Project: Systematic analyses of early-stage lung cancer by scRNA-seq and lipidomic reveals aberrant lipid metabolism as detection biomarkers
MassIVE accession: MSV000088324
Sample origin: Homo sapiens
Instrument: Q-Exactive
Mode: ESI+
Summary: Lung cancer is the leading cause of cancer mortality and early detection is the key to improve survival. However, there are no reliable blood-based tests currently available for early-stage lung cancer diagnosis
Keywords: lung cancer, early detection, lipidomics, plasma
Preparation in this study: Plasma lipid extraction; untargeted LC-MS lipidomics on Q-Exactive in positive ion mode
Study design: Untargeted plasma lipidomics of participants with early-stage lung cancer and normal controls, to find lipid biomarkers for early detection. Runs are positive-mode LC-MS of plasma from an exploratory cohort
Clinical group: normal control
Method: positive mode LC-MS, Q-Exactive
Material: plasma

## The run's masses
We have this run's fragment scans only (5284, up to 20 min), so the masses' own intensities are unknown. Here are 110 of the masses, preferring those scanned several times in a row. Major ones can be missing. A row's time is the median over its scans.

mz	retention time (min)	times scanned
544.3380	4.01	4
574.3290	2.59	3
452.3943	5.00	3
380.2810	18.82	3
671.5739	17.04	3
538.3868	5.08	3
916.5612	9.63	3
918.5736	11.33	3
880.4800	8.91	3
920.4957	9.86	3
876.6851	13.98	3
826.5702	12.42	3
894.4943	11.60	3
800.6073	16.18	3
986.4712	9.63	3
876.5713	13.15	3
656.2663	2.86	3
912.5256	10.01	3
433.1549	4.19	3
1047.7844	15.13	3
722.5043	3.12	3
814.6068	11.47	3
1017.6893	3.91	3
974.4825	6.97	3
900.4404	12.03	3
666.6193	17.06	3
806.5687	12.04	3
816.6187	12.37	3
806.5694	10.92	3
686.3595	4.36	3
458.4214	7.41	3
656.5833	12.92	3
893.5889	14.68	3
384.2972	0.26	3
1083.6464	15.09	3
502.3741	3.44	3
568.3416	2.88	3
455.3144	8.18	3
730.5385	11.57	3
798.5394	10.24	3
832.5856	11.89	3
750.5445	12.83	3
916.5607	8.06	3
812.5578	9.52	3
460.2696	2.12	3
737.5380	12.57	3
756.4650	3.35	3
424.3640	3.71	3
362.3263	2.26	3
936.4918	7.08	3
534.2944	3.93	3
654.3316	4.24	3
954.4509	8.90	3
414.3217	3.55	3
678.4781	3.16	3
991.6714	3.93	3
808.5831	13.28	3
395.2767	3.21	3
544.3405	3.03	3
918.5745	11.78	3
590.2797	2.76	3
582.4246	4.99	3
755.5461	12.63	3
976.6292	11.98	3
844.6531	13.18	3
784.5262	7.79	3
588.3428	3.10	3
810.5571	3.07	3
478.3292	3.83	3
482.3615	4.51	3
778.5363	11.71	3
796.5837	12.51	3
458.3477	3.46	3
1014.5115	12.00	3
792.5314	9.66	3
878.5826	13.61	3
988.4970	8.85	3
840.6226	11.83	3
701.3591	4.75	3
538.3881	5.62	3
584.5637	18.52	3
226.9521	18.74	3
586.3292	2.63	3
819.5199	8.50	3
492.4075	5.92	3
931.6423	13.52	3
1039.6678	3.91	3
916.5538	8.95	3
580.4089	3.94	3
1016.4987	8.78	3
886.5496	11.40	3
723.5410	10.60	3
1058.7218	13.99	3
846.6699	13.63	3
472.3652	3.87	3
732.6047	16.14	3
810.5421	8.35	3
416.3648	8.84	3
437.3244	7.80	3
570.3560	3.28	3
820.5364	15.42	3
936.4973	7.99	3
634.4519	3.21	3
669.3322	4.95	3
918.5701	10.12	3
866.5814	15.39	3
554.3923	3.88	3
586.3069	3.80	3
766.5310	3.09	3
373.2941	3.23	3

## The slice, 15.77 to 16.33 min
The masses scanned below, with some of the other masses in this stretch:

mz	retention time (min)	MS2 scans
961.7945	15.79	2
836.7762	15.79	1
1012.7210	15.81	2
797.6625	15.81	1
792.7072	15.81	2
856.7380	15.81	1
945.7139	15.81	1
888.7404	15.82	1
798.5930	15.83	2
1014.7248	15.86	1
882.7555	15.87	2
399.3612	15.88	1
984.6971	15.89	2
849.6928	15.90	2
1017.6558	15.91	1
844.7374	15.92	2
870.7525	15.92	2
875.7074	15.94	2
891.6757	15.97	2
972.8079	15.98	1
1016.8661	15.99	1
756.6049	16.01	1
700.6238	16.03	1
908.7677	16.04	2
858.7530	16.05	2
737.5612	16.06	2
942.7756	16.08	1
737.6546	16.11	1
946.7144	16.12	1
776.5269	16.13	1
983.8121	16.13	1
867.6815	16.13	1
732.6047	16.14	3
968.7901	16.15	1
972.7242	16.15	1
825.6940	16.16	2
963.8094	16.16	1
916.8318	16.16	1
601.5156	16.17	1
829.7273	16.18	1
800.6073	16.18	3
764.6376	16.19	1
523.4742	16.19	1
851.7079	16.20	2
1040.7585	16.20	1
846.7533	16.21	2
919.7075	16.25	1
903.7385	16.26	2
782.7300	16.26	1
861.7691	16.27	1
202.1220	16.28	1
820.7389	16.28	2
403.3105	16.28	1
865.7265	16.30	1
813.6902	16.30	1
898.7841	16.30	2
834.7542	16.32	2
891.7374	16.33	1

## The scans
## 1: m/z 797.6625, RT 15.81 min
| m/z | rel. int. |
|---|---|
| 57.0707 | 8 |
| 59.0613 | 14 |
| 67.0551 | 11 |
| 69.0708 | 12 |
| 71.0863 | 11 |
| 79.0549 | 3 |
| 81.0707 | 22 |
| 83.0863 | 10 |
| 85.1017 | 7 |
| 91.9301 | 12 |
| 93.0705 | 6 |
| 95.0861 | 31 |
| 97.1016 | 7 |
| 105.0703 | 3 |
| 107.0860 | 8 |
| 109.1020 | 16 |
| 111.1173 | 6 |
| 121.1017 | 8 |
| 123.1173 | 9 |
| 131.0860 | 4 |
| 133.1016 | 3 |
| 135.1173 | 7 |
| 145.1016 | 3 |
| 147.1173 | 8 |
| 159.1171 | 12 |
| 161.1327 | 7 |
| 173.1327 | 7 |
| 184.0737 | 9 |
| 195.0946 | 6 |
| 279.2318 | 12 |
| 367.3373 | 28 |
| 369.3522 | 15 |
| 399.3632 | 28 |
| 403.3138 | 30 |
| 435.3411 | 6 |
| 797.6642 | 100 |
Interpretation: Best ion formula, uncertain: C49H90NaO6+.
Annotated peaks: 57.0707 = C4H9+; 67.0551 = C5H7+; 69.0708 = C5H9+; 71.0863 = C5H11+; 79.0549 = C6H7+; 81.0707 = C6H9+; 83.0863 = C6H11+; 85.1017 = C6H13+; 93.0705 = C7H9+; 95.0861 = C7H11+; 97.1016 = C7H13+; 105.0703 = C8H9+; 107.0860 = C8H11+; 109.1020 = C8H13+; 111.1173 = C8H15+; 121.1017 = C9H13+; 123.1173 = C9H15+; 131.0860 = C10H11+; 133.1016 = C10H13+; 135.1173 = C10H15+; 145.1016 = C11H13+; 147.1173 = C11H15+; 159.1171 = C12H15+; 161.1327 = C12H17+; 173.1327 = C13H17+; 797.6642 = precursor

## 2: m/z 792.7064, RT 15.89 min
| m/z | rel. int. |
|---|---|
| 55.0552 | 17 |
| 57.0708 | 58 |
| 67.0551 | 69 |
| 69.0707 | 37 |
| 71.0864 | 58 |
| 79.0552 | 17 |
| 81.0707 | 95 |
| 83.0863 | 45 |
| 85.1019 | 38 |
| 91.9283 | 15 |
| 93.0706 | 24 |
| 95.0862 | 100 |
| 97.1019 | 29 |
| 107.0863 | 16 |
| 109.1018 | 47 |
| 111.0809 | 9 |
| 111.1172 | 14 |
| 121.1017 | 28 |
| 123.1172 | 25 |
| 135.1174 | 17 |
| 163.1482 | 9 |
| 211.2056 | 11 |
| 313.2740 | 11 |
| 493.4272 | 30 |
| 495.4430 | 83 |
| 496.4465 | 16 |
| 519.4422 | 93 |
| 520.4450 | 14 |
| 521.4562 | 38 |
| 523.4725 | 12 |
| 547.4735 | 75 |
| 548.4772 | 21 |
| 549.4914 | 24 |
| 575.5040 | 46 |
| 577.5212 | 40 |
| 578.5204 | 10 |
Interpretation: Level 3: TG 46:2 | C49H90O6 | [M+NH4]+.
Annotated peaks: 55.0552 = C4H7+; 57.0708 = C4H9+; 67.0551 = C5H7+; 69.0707 = C5H9+; 71.0864 = C5H11+; 79.0552 = C6H7+; 81.0707 = C6H9+; 83.0863 = C6H11+; 85.1019 = C6H13+; 93.0706 = C7H9+; 95.0862 = C7H11+; 97.1019 = C7H13+; 107.0863 = C8H11+; 109.1018 = C8H13+; 111.0809 = C7H11O+; 111.1172 = C8H15+; 121.1017 = C9H13+; 123.1172 = C9H15+; 135.1174 = C10H15+; 163.1482 = C12H19+; 211.2056 = C14H27O+; 313.2740 = C19H37O3+; 493.4272 = C31H57O4+; 495.4430 = C31H59O4+; 519.4422 = C33H59O4+; 521.4562 = C33H61O4+; 523.4725 = C33H63O4+; 547.4735 = C35H63O4+; 549.4914 = C35H65O4+; 575.5040 = C37H67O4+; 577.5212 = C37H69O4+; 578.5204 = C36H68NO4+

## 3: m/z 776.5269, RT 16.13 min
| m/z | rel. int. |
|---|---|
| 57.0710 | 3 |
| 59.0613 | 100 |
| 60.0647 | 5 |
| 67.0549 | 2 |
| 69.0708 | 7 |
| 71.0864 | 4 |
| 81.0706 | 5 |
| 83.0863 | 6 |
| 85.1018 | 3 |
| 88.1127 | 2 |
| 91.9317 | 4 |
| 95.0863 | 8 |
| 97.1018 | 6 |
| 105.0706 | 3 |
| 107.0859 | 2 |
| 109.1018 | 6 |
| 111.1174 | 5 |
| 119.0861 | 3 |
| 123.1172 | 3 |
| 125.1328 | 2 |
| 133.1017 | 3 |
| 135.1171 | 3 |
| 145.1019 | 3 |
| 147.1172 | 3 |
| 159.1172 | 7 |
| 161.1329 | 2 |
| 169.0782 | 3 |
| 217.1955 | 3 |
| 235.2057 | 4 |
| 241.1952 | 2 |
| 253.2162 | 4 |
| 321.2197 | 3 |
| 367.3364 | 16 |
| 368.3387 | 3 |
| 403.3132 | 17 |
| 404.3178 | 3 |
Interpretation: Low-mass fragments fit 109.1018 C8H13+, 97.1018 C7H13+, 95.0863 C7H11+, 83.0863 C6H11+, 81.0706 C6H9+, 69.0708 C5H9+, 59.0613 C2H7N2+. Formula: undetermined. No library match.

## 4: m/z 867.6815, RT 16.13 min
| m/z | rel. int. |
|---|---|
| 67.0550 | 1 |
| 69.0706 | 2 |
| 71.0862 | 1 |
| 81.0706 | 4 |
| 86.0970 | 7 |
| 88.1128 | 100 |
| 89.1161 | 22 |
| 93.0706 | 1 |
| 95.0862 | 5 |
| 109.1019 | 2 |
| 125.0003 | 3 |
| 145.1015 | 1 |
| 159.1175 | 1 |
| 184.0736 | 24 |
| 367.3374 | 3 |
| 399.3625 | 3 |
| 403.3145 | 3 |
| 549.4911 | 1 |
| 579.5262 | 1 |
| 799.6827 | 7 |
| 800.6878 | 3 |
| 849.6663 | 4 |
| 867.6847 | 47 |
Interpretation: Low-mass fragments fit 88.1128 C5H14N+, 86.0970 C5H12N+. Formula: undetermined. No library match.

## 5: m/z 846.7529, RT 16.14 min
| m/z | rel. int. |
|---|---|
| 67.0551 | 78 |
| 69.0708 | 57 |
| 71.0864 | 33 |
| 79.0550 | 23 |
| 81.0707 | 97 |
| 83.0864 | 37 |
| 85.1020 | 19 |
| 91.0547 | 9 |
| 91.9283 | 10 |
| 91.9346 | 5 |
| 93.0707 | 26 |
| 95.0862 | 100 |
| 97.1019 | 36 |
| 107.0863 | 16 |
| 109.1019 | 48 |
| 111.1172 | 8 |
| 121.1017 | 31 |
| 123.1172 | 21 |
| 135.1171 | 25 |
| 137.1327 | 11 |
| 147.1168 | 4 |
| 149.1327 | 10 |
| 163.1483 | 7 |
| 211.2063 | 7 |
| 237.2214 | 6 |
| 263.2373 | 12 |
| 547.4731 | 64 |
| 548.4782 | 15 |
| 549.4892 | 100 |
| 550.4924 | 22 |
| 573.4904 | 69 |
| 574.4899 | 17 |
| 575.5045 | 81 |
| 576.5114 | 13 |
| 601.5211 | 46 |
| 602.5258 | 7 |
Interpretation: Level 3: TG 50:3 | C53H96O6 | [M+NH4]+.
Annotated peaks: 67.0551 = C5H7+; 69.0708 = C5H9+; 71.0864 = C5H11+; 79.0550 = C6H7+; 81.0707 = C6H9+; 83.0864 = C6H11+; 85.1020 = C6H13+; 91.0547 = C7H7+; 93.0707 = C7H9+; 95.0862 = C7H11+; 97.1019 = C7H13+; 107.0863 = C8H11+; 109.1019 = C8H13+; 111.1172 = C8H15+; 121.1017 = C9H13+; 123.1172 = C9H15+; 135.1171 = C10H15+; 137.1327 = C10H17+; 149.1327 = C11H17+; 163.1483 = C12H19+; 211.2063 = C14H27O+; 237.2214 = C16H29O+; 263.2373 = C18H31O+; 547.4731 = C35H63O4+; 549.4892 = C35H65O4+; 573.4904 = C37H65O4+; 574.4899 = C36H64NO4+; 575.5045 = C37H67O4+; 576.5114 = C37H68O4+•; 601.5211 = C39H69O4+

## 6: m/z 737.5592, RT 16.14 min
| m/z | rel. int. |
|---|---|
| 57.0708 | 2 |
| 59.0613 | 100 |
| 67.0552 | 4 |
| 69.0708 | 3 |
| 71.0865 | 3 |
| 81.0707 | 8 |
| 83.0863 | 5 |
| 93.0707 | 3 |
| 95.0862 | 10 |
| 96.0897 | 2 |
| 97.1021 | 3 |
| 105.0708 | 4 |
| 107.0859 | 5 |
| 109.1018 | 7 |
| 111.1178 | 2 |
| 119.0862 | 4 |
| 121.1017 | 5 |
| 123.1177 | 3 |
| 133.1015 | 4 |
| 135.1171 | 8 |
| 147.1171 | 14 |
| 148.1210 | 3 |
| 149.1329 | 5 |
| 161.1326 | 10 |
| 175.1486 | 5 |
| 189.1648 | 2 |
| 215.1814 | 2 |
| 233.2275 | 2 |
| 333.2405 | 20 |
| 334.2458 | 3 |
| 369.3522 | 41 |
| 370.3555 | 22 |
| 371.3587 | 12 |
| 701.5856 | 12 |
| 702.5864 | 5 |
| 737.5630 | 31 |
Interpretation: Losses from the precursor: HCl to 701.5856. Low-mass fragments fit 109.1018 C8H13+, 95.0862 C7H11+, 83.0863 C6H11+, 81.0707 C6H9+, 59.0613 C2H7N2+. Formula: undetermined. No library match.

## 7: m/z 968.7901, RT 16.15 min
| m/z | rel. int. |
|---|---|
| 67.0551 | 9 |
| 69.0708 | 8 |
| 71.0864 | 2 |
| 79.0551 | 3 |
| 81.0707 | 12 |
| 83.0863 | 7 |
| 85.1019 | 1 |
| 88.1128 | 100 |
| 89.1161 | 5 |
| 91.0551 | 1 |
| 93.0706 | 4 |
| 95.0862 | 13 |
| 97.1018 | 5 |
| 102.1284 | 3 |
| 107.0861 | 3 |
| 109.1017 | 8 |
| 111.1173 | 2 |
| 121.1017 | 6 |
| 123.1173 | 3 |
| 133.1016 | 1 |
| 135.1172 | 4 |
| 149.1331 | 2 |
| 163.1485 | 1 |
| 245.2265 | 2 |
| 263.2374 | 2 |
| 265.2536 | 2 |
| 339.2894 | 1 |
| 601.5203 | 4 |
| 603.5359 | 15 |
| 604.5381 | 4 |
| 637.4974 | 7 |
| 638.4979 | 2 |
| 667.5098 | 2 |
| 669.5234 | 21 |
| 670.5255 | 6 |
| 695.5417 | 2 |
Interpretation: Low-mass fragments fit 121.1017 C9H13+, 109.1017 C8H13+, 97.1018 C7H13+, 95.0862 C7H11+, 88.1128 C5H14N+, 83.0863 C6H11+, 81.0707 C6H9+, 69.0708 C5H9+, 67.0551 C5H7+. Formula: undetermined. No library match.

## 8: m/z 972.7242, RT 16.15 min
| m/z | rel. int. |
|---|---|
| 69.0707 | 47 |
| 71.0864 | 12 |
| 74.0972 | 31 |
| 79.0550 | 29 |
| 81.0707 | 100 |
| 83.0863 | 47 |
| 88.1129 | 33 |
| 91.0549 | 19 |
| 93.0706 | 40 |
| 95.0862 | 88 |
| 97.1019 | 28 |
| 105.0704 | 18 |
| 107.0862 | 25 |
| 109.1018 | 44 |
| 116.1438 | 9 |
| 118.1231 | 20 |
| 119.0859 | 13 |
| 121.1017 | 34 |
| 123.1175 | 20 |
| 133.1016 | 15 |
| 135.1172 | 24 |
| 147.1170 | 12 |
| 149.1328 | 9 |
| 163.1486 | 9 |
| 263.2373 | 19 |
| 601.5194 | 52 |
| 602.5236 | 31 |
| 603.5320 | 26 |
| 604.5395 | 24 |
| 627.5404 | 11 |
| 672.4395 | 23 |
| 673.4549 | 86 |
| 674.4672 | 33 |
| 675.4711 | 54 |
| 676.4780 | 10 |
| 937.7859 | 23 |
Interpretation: Low-mass fragments fit 149.1328 C11H17+, 135.1172 C10H15+, 133.1016 C10H13+, 123.1175 C9H15+, 121.1017 C9H13+, 119.0859 C9H11+, 118.1231 C6H16NO+, 116.1438 C7H18N+, 109.1018 C8H13+, 107.0862 C8H11+, 105.0704 C8H9+, 97.1019 C7H13+, 95.0862 C7H11+, 93.0706 C7H9+, 91.0549 C7H7+, 88.1129 C5H14N+, 83.0863 C6H11+, 81.0707 C6H9+, 79.0550 C6H7+, 74.0972 C4H12N+, 71.0864 C5H11+, 69.0707 C5H9+. Commonly read as 91.0549 (benzyl or tropylium), though other structures fit. Formula: undetermined. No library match.

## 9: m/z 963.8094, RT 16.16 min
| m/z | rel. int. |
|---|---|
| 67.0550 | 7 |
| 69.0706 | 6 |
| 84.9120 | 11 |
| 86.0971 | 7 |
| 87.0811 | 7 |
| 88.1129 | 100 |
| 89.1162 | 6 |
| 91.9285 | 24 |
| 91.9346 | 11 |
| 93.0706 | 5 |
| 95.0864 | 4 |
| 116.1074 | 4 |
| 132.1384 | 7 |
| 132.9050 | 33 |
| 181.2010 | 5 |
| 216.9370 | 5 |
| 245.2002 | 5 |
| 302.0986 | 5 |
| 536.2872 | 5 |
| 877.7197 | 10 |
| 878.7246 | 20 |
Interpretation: Best ion formula, uncertain: C61H107N2O6+. This ion alone may not settle the call. (p = 0.78).
Annotated peaks: 67.0550 = C5H7+; 69.0706 = C5H9+; 86.0971 = C5H12N+; 87.0811 = C5H11O+; 88.1129 = C5H14N+; 93.0706 = C7H9+; 95.0864 = C7H11+; 116.1074 = C6H14NO+; 132.1384 = C7H18NO+; 877.7197 = C56H95NO6+•; 878.7246 = C56H96NO6+ (C5H11N lost)

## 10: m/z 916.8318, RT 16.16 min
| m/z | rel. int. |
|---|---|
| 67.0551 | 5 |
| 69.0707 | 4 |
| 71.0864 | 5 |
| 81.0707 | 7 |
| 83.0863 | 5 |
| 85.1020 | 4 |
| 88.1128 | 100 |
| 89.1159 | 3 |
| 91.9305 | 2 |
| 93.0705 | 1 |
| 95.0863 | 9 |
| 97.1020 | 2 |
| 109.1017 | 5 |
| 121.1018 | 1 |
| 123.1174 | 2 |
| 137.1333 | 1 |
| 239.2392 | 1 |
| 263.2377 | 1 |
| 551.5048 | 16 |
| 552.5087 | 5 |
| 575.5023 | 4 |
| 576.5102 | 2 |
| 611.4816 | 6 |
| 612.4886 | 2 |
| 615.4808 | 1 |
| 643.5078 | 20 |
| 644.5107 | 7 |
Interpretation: Low-mass fragments fit 109.1017 C8H13+, 95.0863 C7H11+, 88.1128 C5H14N+, 81.0707 C6H9+, 71.0864 C5H11+. Formula: undetermined. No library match.

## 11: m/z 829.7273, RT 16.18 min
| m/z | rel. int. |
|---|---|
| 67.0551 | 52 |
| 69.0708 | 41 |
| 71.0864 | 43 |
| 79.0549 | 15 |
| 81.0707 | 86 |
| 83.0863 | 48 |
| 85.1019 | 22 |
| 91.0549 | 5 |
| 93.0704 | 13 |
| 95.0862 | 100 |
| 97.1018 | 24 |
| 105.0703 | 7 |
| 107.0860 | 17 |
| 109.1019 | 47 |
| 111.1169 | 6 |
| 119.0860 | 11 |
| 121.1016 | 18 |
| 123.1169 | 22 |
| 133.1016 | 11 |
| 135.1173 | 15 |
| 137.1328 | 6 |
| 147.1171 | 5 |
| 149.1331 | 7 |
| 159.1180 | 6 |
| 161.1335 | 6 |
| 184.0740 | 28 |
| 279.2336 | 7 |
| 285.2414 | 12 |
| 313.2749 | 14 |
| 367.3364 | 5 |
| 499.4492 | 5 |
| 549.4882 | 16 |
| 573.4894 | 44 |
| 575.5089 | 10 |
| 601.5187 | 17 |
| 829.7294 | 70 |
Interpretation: Comes out with scan 5, and together they fit one molecule, C53H96O6, as [M+NH4]+ there and [M+H]+ here. So this ion is probably C53H97O6+.
Annotated peaks: 67.0551 = C5H7+; 69.0708 = C5H9+; 71.0864 = C5H11+; 79.0549 = C6H7+; 81.0707 = C6H9+; 83.0863 = C6H11+; 85.1019 = C6H13+; 91.0549 = C7H7+; 93.0704 = C7H9+; 95.0862 = C7H11+; 97.1018 = C7H13+; 105.0703 = C8H9+; 107.0860 = C8H11+; 109.1019 = C8H13+; 111.1169 = C8H15+; 119.0860 = C9H11+; 121.1016 = C9H13+; 123.1169 = C9H15+; 133.1016 = C10H13+; 135.1173 = C10H15+; 137.1328 = C10H17+; 147.1171 = C11H15+; 149.1331 = C11H17+; 159.1180 = C12H15+; 161.1335 = C12H17+; 279.2336 = C18H31O2+; 313.2749 = C19H37O3+; 367.3364 = C27H43+; 549.4882 = C35H65O4+; 573.4894 = C37H65O4+; 575.5089 = C37H67O4+; 601.5187 = C39H69O4+; 829.7294 = precursor

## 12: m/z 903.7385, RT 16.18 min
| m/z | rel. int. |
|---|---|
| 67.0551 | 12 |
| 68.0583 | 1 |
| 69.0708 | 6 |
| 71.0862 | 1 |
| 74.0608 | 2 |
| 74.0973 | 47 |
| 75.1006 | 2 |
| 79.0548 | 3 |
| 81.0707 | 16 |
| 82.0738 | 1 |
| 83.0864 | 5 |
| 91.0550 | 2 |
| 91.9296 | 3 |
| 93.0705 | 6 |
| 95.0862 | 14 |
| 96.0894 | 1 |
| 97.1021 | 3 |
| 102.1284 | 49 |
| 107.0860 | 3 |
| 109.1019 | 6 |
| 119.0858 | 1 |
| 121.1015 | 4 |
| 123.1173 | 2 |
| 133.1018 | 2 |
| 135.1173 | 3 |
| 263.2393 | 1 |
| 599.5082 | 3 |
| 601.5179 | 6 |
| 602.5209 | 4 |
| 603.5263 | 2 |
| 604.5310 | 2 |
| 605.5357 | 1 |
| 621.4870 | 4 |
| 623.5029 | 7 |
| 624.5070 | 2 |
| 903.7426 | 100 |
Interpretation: Best ion formula, uncertain: C57H100NaO6+.

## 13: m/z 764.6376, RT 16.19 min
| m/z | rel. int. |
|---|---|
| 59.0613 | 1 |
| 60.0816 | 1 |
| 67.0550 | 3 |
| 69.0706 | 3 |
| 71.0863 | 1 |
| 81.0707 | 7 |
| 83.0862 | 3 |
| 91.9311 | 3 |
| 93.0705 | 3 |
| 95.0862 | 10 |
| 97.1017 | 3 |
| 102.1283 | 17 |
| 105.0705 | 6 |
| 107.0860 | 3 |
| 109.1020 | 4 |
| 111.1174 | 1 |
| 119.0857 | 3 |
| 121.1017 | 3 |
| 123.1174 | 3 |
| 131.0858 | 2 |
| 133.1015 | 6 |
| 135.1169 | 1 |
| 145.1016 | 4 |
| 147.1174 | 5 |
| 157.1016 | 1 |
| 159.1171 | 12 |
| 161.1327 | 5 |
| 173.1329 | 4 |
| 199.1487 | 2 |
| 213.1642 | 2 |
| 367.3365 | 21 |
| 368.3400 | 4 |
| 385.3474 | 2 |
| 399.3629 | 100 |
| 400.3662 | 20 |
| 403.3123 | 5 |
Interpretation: Low-mass fragments fit 147.1174 C11H15+, 133.1015 C10H13+, 105.0705 C8H9+, 102.1283 C6H16N+, 95.0862 C7H11+, 81.0707 C6H9+. Formula: undetermined. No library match.

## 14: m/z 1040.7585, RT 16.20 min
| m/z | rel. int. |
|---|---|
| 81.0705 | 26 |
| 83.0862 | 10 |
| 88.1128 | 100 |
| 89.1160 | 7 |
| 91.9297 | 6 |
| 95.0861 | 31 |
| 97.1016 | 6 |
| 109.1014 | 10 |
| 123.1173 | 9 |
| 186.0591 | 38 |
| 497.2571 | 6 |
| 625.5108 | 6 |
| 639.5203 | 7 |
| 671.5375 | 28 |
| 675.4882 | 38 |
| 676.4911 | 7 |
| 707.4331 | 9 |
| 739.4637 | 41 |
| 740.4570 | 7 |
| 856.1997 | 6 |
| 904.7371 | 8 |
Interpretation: Low-mass fragments fit 123.1173 C9H15+, 109.1014 C8H13+, 97.1016 C7H13+, 95.0861 C7H11+, 88.1128 C5H14N+, 83.0862 C6H11+, 81.0705 C6H9+. Formula: undetermined. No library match.

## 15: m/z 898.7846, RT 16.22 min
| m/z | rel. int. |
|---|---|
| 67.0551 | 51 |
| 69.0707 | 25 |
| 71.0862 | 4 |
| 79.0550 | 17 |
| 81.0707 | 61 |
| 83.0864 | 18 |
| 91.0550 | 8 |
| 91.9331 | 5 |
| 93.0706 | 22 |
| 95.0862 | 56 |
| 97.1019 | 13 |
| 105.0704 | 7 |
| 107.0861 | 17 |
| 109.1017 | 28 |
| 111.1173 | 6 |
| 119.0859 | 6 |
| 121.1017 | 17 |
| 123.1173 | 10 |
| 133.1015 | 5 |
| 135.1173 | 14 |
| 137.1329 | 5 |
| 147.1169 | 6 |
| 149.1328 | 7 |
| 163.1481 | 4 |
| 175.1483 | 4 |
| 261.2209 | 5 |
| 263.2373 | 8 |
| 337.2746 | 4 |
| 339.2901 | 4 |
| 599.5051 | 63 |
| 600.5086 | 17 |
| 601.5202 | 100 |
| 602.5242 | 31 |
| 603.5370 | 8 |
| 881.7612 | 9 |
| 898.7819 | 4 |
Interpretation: triacylglycerol; TG 54:5; C57H100O6; [M+NH4]+.
Annotated peaks: 67.0551 = C5H7+; 69.0707 = C5H9+; 79.0550 = C6H7+; 81.0707 = C6H9+; 83.0864 = C6H11+; 91.0550 = C7H7+; 93.0706 = C7H9+; 95.0862 = C7H11+; 97.1019 = C7H13+; 105.0704 = C8H9+; 107.0861 = C8H11+; 109.1017 = C8H13+; 111.1173 = C8H15+; 119.0859 = C9H11+; 121.1017 = C9H13+; 123.1173 = C9H15+; 133.1015 = C10H13+; 135.1173 = C10H15+; 137.1329 = C10H17+; 147.1169 = C11H15+; 149.1328 = C11H17+; 261.2209 = C18H29O+; 263.2373 = C18H31O+; 599.5051 = C39H67O4+; 601.5202 = C39H69O4+; 603.5370 = C39H71O4+; 881.7612 = C57H101O6+ (NH3 lost); 898.7819 = precursor

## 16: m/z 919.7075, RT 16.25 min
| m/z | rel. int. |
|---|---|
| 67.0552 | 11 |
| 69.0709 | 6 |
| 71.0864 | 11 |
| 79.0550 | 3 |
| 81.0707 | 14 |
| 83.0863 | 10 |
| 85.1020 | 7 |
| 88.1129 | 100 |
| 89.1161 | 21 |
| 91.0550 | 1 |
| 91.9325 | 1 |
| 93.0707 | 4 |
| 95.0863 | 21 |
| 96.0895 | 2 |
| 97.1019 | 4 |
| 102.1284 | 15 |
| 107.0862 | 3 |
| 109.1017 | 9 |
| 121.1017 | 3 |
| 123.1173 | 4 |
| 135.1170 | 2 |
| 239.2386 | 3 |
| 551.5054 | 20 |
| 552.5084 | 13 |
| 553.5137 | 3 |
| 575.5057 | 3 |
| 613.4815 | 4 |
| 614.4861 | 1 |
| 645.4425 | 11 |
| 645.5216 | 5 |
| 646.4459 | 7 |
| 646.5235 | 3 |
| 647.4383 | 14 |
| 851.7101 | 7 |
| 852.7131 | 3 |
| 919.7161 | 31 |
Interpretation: Comes out with scan 15, and together they fit one molecule, C57H100O6, as [M+NH4]+ there and [M+K]+ here. Without that clue: Low-mass fragments fit 109.1017 C8H13+, 102.1284 C6H16N+, 95.0863 C7H11+, 88.1129 C5H14N+, 85.1020 C6H13+, 83.0863 C6H11+, 81.0707 C6H9+, 71.0864 C5H11+, 69.0709 C5H9+, 67.0552 C5H7+. Formula: undetermined. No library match.

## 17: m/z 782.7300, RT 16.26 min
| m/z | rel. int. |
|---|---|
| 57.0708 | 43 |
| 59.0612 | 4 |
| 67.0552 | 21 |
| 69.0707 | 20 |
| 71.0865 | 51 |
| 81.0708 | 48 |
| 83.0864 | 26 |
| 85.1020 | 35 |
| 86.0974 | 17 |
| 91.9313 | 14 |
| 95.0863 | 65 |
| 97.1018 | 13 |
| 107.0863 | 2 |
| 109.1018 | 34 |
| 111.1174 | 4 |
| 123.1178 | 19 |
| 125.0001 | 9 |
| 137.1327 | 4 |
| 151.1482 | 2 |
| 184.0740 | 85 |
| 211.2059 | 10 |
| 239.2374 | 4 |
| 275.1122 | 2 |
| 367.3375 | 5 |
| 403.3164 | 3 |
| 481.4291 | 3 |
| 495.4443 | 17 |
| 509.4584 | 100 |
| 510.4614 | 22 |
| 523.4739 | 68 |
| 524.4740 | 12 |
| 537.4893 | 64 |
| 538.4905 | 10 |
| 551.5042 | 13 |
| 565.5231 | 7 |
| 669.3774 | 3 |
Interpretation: Low-mass fragments fit 123.1178 C9H15+, 109.1018 C8H13+, 97.1018 C7H13+, 95.0863 C7H11+, 86.0974 C5H12N+, 85.1020 C6H13+, 83.0864 C6H11+, 81.0708 C6H9+, 71.0865 C5H11+, 69.0707 C5H9+, 67.0552 C5H7+, 57.0708 C4H9+. Formula: undetermined. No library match.

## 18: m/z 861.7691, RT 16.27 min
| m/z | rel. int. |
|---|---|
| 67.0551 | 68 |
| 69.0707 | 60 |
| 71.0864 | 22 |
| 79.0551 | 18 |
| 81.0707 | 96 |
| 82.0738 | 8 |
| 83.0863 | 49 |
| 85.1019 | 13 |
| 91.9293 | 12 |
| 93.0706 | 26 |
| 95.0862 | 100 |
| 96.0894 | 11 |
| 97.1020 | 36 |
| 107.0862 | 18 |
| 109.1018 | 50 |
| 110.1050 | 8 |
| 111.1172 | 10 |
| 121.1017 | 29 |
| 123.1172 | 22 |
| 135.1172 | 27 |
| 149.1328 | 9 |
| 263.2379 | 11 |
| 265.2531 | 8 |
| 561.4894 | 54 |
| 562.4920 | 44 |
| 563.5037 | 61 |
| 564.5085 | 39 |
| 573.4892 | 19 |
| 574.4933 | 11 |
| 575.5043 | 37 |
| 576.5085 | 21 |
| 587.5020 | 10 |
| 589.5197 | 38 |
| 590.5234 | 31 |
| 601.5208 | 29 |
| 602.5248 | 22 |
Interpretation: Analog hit: TG 49:3 | [M+NH4]+ | delta +29.0265 | +CH3N. Likely C53H97NO6, observed as [M+NH4]+. Treat the relationship as a lead only.
Annotated peaks: 67.0551 = C5H7+; 69.0707 = C5H9+; 71.0864 = C5H11+; 79.0551 = C6H7+; 81.0707 = C6H9+; 83.0863 = C6H11+; 85.1019 = C6H13+; 93.0706 = C7H9+; 95.0862 = C7H11+; 97.1020 = C7H13+; 107.0862 = C8H11+; 109.1018 = C8H13+; 111.1172 = C8H15+; 121.1017 = C9H13+; 123.1172 = C9H15+; 135.1172 = C10H15+; 149.1328 = C11H17+; 263.2379 = C18H31O+; 265.2531 = C18H33O+; 587.5020 = C33H67N2O6+

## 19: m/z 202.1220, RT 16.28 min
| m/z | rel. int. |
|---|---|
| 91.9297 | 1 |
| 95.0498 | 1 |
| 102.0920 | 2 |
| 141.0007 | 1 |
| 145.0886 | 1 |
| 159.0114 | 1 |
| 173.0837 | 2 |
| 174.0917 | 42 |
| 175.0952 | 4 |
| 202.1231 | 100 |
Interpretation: [M+H]+ of C13H15NO; best candidate, uncertain: 6-ethoxy-2,4-dimethylquinoline, CCOc1ccc2nc(C)cc(C)c2c1. (p = 0.66).
Chance of each structure for C13H15NO [M+H]+: 6-ethoxy-2,4-dimethylquinoline, CCOc1ccc2nc(C)cc(C)c2c1, p=66%; something else, p=34%
Annotated peaks: 174.0917 = C11H12NO+ (C2H4 lost); 202.1231 = precursor

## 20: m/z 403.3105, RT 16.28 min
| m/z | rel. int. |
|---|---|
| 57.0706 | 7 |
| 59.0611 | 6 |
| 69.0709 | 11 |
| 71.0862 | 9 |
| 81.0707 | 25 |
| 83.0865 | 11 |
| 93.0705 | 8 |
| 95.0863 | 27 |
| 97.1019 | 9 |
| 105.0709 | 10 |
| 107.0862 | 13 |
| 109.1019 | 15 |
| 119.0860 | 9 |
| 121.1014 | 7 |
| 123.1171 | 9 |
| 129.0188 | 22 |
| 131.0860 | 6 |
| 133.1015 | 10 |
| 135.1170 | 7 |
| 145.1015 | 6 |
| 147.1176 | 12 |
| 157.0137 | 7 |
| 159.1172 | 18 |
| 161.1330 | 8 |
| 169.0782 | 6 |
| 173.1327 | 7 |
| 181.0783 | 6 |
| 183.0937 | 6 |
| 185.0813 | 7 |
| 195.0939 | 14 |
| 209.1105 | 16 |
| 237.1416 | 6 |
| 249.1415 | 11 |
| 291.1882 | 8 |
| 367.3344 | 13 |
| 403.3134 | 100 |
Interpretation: Losses from the precursor: HCl to 367.3344. Low-mass fragments fit 161.1330 C12H17+, 147.1176 C11H15+, 133.1015 C10H13+, 131.0860 C10H11+, 123.1171 C9H15+, 121.1014 C9H13+, 119.0860 C9H11+, 109.1019 C8H13+, 107.0862 C8H11+, 105.0709 C8H9+, 97.1019 C7H13+, 95.0863 C7H11+, 93.0705 C7H9+, 83.0865 C6H11+, 81.0707 C6H9+, 71.0862 C5H11+, 69.0709 C5H9+, 59.0611 C2H7N2+, 57.0706 C4H9+. Formula: undetermined. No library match.

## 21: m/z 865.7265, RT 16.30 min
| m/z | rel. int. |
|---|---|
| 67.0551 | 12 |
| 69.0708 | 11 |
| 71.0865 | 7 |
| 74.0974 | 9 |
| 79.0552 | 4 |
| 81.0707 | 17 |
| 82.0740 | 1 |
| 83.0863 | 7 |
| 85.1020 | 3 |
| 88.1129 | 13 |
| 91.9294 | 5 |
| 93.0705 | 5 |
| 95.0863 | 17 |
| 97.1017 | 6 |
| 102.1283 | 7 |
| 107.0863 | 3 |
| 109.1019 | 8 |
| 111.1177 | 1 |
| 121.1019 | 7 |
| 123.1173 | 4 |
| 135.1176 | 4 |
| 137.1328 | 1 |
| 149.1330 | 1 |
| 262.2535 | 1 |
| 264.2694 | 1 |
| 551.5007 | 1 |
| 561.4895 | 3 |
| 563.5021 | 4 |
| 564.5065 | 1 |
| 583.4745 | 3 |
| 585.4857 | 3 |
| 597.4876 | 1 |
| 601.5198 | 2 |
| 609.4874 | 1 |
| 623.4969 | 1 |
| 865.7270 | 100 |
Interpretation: C54H98NaO6+; most likely C54H98O6 as [M+Na]+. No structure assigned. (p = 0.93). Likely class: Glycerolipids.
Annotated peaks: 67.0551 = C5H7+; 69.0708 = C5H9+; 71.0865 = C5H11+; 79.0552 = C6H7+; 81.0707 = C6H9+; 83.0863 = C6H11+; 85.1020 = C6H13+; 93.0705 = C7H9+; 95.0863 = C7H11+; 97.1017 = C7H13+; 107.0863 = C8H11+; 109.1019 = C8H13+; 111.1177 = C8H15+; 121.1019 = C9H13+; 123.1173 = C9H15+; 135.1176 = C10H15+; 137.1328 = C10H17+; 149.1330 = C11H17+; 551.5007 = C33H68NaO4+; 563.5021 = C34H68NaO4+; 585.4857 = C36H66NaO4+; 609.4874 = C38H66NaO4+; 865.7270 = precursor

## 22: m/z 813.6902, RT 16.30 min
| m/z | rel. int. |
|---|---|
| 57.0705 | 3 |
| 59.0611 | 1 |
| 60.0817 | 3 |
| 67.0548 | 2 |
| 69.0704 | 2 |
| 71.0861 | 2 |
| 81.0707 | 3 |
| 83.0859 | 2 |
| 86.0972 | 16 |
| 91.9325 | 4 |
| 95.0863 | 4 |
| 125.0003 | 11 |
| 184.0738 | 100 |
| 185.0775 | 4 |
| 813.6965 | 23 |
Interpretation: Tentatively the lipid SM 42:2;O2 (C47H93N2O6P, [M+H]+). A better scan would help confirm this. (p = 0.67).
Annotated peaks: 86.0972 = C5H12N+; 95.0863 = C7H11+; 125.0003 = C2H6O4P+; 813.6965 = precursor

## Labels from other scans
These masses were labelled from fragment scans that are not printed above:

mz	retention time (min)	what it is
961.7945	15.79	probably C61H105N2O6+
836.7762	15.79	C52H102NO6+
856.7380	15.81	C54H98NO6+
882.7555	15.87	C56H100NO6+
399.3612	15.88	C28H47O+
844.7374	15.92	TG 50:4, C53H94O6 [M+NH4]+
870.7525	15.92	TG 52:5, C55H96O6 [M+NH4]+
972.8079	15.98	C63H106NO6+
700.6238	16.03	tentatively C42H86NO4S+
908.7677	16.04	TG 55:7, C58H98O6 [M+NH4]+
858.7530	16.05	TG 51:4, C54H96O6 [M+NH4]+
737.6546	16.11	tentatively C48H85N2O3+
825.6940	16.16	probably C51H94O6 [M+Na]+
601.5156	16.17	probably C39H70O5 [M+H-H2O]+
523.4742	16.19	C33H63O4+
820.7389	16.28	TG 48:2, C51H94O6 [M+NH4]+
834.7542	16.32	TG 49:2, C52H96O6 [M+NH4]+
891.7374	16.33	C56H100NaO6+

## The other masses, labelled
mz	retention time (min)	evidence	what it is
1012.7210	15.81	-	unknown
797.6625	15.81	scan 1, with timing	probably [M+Na]+ of the molecule that gives 792.7072 (TG 46:2)
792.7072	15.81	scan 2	TG 46:2, C49H90O6 [M+NH4]+
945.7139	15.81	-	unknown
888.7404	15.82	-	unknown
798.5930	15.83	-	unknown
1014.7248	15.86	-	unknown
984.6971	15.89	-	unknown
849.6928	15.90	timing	probably [M+Na]+ of the molecule that gives 844.7374 (TG 50:4)
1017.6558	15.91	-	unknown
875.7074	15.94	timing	probably [M+Na]+ of the molecule that gives 870.7525 (TG 52:5)
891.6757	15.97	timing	probably [M+K]+ of the molecule that gives 870.7525 (TG 52:5)
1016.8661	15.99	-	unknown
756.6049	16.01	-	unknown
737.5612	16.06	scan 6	unknown
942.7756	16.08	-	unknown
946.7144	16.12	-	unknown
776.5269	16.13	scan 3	unknown
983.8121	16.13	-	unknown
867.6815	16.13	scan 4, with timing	probably [M+K]+ of the molecule that gives 846.7533 (TG 50:3)
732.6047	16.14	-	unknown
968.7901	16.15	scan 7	unknown
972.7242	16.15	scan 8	unknown
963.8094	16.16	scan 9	tentatively C61H107N2O6+
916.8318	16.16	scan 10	unknown
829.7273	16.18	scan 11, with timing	probably [M+H]+ of the molecule that gives 846.7533 (TG 50:3)
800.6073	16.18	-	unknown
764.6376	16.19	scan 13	unknown
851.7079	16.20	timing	probably [M+Na]+ of the molecule that gives 846.7533 (TG 50:3)
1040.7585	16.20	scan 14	unknown
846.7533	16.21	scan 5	TG 50:3, C53H96O6 [M+NH4]+
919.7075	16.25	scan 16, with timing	probably [M+K]+ of the molecule that gives 898.7841 (TG 54:5)
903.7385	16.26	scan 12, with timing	probably [M+Na]+ of the molecule that gives 898.7841 (TG 54:5)
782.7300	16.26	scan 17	unknown
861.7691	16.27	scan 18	probably C53H97NO6 [M+NH4]+
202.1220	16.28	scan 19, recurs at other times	tentatively 6-ethoxy-2,4-dimethylquinoline, C13H15NO [M+H]+ (perhaps background, or a peak's tail)
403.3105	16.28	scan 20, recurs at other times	unknown (perhaps background, or a peak's tail)
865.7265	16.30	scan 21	probably C54H98O6 [M+Na]+
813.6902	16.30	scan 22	tentatively SM 42:2;O2, C47H93N2O6P [M+H]+
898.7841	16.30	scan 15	TG 54:5, C57H100O6 [M+NH4]+

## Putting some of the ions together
- At 15.81 min, 2 masses probably come from one molecule, TG 46:2 (C49H90O6): 792.7072 [M+NH4]+ and 797.6625 [M+Na]+.
- At 15.92 min, 2 masses probably come from one molecule, TG 50:4 (C53H94O6): 844.7374 [M+NH4]+ and 849.6928 [M+Na]+.
- At 15.92 min, 3 masses probably come from one molecule, TG 52:5 (C55H96O6): 870.7525 [M+NH4]+, 875.7074 [M+Na]+ and 891.6757 [M+K]+.
- At 16.21 min, 4 masses probably come from one molecule, TG 50:3 (C53H96O6): 846.7533 [M+NH4]+, 829.7273 [M+H]+, 851.7079 [M+Na]+ and 867.6815 [M+K]+.
- At 16.30 min, 3 masses probably come from one molecule, TG 54:5 (C57H100O6): 898.7841 [M+NH4]+, 903.7385 [M+Na]+ and 919.7075 [M+K]+.